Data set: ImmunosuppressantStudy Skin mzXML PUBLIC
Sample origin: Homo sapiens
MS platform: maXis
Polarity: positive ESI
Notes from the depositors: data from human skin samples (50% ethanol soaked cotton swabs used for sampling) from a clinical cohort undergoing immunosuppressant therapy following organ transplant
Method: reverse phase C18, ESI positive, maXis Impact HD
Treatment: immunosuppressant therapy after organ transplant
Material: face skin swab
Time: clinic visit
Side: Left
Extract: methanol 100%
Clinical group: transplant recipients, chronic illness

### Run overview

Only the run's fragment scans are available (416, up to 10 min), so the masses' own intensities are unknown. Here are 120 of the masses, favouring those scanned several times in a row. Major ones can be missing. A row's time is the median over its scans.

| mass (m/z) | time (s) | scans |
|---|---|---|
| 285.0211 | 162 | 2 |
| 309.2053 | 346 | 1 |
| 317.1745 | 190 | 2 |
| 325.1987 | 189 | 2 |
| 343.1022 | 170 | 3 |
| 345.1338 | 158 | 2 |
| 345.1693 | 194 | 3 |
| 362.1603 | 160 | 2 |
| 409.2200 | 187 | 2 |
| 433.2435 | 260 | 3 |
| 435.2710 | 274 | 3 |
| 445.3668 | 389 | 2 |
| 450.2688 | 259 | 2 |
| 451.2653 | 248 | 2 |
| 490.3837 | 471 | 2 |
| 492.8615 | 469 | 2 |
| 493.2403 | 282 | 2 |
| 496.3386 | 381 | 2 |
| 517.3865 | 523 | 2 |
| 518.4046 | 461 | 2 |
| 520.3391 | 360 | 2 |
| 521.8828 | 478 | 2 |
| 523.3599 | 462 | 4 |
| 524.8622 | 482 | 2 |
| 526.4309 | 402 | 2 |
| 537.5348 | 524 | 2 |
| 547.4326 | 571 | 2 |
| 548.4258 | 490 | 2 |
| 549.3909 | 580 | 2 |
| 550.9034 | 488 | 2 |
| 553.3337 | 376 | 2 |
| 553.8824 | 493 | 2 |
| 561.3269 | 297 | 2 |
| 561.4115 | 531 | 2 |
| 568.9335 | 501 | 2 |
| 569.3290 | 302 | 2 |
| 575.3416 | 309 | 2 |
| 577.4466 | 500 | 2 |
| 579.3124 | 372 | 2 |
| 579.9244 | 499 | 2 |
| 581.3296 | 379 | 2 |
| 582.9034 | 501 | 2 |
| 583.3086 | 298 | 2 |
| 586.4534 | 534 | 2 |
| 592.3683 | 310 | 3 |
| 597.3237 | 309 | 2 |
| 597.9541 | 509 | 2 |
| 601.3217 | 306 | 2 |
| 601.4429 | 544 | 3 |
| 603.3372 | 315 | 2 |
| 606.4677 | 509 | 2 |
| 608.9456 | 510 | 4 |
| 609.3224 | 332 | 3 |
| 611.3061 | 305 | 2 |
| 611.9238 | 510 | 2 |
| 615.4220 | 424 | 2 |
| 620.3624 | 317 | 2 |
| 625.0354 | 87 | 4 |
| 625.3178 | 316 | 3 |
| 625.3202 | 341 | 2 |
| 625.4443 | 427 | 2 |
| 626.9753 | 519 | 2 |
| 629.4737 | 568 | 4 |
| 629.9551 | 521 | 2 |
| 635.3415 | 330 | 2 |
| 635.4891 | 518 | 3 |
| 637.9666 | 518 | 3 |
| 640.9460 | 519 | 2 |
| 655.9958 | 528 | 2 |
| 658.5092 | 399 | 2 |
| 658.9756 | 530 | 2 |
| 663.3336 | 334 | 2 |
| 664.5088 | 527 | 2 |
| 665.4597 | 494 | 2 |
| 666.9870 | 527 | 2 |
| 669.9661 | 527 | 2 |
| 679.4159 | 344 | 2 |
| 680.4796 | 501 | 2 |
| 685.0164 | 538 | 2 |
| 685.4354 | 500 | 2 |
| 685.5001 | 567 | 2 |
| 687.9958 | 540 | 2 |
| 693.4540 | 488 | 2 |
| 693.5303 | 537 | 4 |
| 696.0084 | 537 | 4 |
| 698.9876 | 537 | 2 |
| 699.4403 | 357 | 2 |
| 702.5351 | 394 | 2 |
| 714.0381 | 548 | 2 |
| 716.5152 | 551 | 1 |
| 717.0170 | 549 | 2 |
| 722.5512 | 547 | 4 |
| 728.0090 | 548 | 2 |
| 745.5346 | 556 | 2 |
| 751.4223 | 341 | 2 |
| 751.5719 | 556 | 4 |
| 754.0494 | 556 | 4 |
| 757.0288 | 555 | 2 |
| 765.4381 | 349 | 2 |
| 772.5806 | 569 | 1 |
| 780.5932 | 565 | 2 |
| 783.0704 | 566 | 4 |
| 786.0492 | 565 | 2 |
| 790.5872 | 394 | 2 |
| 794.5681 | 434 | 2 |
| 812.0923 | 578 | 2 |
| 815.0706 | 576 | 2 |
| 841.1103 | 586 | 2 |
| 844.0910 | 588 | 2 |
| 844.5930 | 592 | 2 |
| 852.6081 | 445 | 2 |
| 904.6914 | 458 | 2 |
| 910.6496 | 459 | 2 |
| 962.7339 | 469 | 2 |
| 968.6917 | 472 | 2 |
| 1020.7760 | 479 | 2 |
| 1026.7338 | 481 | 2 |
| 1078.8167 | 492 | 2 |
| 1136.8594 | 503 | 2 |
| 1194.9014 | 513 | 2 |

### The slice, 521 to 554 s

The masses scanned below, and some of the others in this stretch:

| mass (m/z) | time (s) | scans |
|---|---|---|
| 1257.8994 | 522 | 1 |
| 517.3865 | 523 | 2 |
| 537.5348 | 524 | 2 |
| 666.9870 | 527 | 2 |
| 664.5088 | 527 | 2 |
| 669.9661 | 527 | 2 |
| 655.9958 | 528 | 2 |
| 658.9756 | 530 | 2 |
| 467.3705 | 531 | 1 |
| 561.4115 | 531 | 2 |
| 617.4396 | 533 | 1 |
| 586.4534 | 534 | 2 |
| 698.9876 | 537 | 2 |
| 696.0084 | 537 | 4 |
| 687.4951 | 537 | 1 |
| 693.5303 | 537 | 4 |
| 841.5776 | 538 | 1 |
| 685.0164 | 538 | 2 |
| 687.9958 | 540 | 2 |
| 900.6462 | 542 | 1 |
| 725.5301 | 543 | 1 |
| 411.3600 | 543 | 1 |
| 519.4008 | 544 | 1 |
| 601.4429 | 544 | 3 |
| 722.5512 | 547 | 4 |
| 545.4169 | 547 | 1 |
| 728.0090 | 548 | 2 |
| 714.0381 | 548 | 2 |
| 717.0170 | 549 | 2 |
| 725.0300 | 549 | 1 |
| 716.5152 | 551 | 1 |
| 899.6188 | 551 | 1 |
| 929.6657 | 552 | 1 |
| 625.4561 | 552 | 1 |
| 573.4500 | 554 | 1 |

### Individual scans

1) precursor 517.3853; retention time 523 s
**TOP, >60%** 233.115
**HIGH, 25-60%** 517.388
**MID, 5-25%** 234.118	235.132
Likely formula C30H54O5 ([M+Na]+, ion C30H54NaO5+). A better scan would help confirm this. Estimated probability 0.82.
Peaks: 517.388 = C30H54NaO5+ (precursor); 235.132 = C14H19O3+; 233.115 = C12H18NaO3+

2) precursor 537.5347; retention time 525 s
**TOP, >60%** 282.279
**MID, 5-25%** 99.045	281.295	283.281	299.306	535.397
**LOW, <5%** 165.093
[M+H]+ of C34H68N2O2; a weak lead is N-[2-(hexadecanoylamino)ethyl]hexadecanamide, CCCCCCCCCCCCCCCC(=O)NCCNC(=O)CCCCCCCCCCCCCCC or something close to it. Estimated probability 0.66. Likely class: Fatty Acyls.
Peaks: 299.306 = C18H39N2O+; 282.279 = C18H36NO+; 281.295 = C18H37N2+; 99.045 = C5H7O2+

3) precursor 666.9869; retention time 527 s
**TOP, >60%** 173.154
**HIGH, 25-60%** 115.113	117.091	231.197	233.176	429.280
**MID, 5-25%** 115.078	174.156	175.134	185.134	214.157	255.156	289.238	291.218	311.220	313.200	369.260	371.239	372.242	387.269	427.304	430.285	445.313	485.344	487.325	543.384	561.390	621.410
By mass alone: 173.154 C10H21O2+, 117.091 C6H13O2+, 115.113 C7H15O+. Formula: undetermined. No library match.

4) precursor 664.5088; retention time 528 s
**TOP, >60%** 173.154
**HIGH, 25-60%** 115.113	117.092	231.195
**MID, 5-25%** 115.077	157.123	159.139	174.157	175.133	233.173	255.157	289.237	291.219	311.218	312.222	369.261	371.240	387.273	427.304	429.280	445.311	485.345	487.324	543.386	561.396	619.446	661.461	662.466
By mass alone: 173.154 C10H21O2+, 159.139 C9H19O2+, 157.123 C9H17O2+, 115.113 C7H15O+. Formula: undetermined. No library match.

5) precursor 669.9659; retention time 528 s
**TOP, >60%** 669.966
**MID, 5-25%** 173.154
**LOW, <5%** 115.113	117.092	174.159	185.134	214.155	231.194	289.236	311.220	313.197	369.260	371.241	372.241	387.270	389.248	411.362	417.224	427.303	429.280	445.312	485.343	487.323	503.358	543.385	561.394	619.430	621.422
By mass alone: 173.154 C10H21O2+, 117.092 C6H13O2+. Formula: undetermined. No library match.

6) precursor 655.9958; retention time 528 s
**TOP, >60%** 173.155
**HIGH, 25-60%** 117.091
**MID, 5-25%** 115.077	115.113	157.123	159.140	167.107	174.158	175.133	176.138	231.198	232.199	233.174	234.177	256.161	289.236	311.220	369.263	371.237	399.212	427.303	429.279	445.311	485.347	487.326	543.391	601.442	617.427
By mass alone: 173.155 C10H21O2+, 157.123 C9H17O2+, 117.091 C6H13O2+, 115.113 C7H15O+. Formula: undetermined. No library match.

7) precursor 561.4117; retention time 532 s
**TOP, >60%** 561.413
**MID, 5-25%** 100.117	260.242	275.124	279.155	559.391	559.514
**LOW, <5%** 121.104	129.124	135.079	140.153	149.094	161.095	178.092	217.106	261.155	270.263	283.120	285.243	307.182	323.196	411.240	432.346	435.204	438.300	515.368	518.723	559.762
Tentative composition C32H58NaO6+. Another ion of the same compound would help confirm this.

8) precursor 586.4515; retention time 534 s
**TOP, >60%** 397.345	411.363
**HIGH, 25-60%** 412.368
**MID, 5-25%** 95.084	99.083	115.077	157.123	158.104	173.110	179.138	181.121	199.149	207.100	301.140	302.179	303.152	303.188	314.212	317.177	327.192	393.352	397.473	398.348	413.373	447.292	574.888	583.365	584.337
By mass alone: 157.123 C9H17O2+. Formula: undetermined. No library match.

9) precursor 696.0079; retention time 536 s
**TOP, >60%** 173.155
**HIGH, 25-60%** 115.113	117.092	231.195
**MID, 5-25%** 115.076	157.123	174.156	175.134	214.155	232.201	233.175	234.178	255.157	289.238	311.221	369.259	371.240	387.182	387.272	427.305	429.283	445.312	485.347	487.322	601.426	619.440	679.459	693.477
By mass alone: 173.155 C10H21O2+, 157.123 C9H17O2+, 117.092 C6H13O2+, 115.113 C7H15O+, 115.076 C6H11O2+. Formula: undetermined. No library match.

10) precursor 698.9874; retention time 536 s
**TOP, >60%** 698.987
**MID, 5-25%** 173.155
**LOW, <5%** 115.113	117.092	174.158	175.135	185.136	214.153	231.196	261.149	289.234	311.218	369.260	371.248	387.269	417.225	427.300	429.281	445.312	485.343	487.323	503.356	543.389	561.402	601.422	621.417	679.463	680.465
By mass alone: 117.092 C6H13O2+, 115.113 C7H15O+. Formula: undetermined. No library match.

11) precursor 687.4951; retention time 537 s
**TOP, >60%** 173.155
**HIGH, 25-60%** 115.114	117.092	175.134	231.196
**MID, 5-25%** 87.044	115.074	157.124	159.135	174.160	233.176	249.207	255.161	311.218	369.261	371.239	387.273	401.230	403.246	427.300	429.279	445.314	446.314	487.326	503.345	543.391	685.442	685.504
By mass alone: 117.092 C6H13O2+, 87.044 C4H7O2+. Formula: undetermined. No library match.

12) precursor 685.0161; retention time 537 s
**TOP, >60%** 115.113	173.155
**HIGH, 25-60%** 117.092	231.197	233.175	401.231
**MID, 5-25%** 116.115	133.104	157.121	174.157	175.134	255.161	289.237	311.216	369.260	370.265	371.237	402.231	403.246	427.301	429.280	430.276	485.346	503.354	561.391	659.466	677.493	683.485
By mass alone: 173.155 C10H21O2+, 115.113 C7H15O+. Formula: undetermined. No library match.

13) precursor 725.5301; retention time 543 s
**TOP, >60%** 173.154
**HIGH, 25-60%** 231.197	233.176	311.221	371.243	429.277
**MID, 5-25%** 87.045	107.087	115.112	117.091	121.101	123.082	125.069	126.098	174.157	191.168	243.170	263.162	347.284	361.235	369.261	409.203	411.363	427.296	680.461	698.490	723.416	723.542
By mass alone: 123.082 C8H11O+, 121.101 C9H13+, 115.112 C7H15O+, 87.045 C4H7O2+. Formula: undetermined. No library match.

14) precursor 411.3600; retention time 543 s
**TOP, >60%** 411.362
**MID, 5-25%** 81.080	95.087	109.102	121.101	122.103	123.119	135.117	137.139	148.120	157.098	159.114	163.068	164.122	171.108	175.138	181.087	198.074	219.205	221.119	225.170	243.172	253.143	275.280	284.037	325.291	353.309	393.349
Tentative composition C29H47O+. A better scan would help confirm this.

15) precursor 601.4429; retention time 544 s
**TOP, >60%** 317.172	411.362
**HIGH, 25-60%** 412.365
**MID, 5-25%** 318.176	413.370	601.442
Tentative composition C37H61O6+. A better scan would help confirm this.

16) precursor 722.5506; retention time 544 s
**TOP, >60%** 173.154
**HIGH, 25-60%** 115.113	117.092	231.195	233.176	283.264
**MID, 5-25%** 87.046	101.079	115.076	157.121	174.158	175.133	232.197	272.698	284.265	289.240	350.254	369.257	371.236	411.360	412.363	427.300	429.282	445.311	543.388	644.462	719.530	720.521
By mass alone: 117.092 C6H13O2+, 115.076 C6H11O2+. Formula: undetermined. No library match.

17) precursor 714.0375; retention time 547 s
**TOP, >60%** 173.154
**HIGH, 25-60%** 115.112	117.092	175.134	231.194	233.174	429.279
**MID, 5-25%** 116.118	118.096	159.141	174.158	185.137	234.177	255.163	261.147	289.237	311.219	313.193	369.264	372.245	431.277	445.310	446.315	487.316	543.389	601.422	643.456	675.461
By mass alone: 173.154 C10H21O2+, 117.092 C6H13O2+, 115.112 C7H15O+. Formula: undetermined. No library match.

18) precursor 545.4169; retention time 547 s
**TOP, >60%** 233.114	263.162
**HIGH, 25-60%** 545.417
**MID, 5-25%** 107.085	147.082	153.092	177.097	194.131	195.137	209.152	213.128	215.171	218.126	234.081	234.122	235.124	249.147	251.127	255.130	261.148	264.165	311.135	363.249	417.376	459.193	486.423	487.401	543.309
Tentative composition C34H57O5+. A better scan would help confirm this.

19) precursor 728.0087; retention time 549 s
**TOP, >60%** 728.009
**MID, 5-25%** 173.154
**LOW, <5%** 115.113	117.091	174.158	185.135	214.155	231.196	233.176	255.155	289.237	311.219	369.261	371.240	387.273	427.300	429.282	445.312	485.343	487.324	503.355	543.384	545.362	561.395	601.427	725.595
By mass alone: 173.154 C10H21O2+, 117.091 C6H13O2+. Formula: undetermined. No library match.

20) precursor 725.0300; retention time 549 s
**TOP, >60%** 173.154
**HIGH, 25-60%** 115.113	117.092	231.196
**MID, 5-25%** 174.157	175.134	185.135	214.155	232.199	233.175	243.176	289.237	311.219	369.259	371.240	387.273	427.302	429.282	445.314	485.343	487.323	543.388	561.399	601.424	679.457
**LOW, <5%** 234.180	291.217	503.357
By mass alone: 173.154 C10H21O2+, 117.092 C6H13O2+, 115.113 C7H15O+. Formula: undetermined. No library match.

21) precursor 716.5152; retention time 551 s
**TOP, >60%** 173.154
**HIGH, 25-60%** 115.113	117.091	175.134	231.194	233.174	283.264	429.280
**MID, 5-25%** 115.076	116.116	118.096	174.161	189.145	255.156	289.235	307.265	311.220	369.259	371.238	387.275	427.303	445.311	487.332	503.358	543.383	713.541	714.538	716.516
By mass alone: 174.161 C8H20N3O+, 173.154 C10H21O2+, 115.113 C7H15O+, 115.076 C6H11O2+. Formula: undetermined. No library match.

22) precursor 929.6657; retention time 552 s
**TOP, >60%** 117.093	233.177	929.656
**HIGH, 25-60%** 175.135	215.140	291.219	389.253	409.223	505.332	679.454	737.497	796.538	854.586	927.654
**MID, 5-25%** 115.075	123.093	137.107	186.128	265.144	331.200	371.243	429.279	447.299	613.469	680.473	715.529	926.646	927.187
By mass alone: 137.107 C8H13N2+, 123.093 C7H11N2+. Formula: undetermined. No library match.

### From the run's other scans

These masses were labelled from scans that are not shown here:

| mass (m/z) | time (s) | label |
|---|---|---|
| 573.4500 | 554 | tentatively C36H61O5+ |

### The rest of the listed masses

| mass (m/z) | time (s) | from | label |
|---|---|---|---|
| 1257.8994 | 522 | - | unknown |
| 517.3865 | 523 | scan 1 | probably C30H54O5 [M+Na]+ |
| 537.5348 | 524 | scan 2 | tentatively N-[2-(hexadecanoylamino)ethyl]hexadecanamide or an isomer, C34H68N2O2 [M+H]+, usually a lab contaminant |
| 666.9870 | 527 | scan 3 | unknown |
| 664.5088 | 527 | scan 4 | unknown |
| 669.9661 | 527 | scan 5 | unknown |
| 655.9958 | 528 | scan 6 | unknown |
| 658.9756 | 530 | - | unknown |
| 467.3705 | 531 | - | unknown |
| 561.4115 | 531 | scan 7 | tentatively C32H58NaO6+ |
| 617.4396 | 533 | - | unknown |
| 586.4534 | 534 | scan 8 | unknown |
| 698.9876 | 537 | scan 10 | unknown |
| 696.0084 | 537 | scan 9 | unknown |
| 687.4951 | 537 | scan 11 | unknown |
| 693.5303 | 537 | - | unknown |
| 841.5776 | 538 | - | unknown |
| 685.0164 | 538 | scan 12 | unknown |
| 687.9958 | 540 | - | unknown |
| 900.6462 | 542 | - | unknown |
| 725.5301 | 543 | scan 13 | unknown |
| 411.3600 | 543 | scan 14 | tentatively C29H47O+ |
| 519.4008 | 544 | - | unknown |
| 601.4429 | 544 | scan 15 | tentatively C37H61O6+ |
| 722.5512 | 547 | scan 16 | unknown |
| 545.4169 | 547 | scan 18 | tentatively C34H57O5+ |
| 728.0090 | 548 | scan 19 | unknown |
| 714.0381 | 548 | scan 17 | unknown |
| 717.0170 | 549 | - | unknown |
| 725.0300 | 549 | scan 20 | unknown |
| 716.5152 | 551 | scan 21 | unknown |
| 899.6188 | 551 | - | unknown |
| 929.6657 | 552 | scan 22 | unknown |
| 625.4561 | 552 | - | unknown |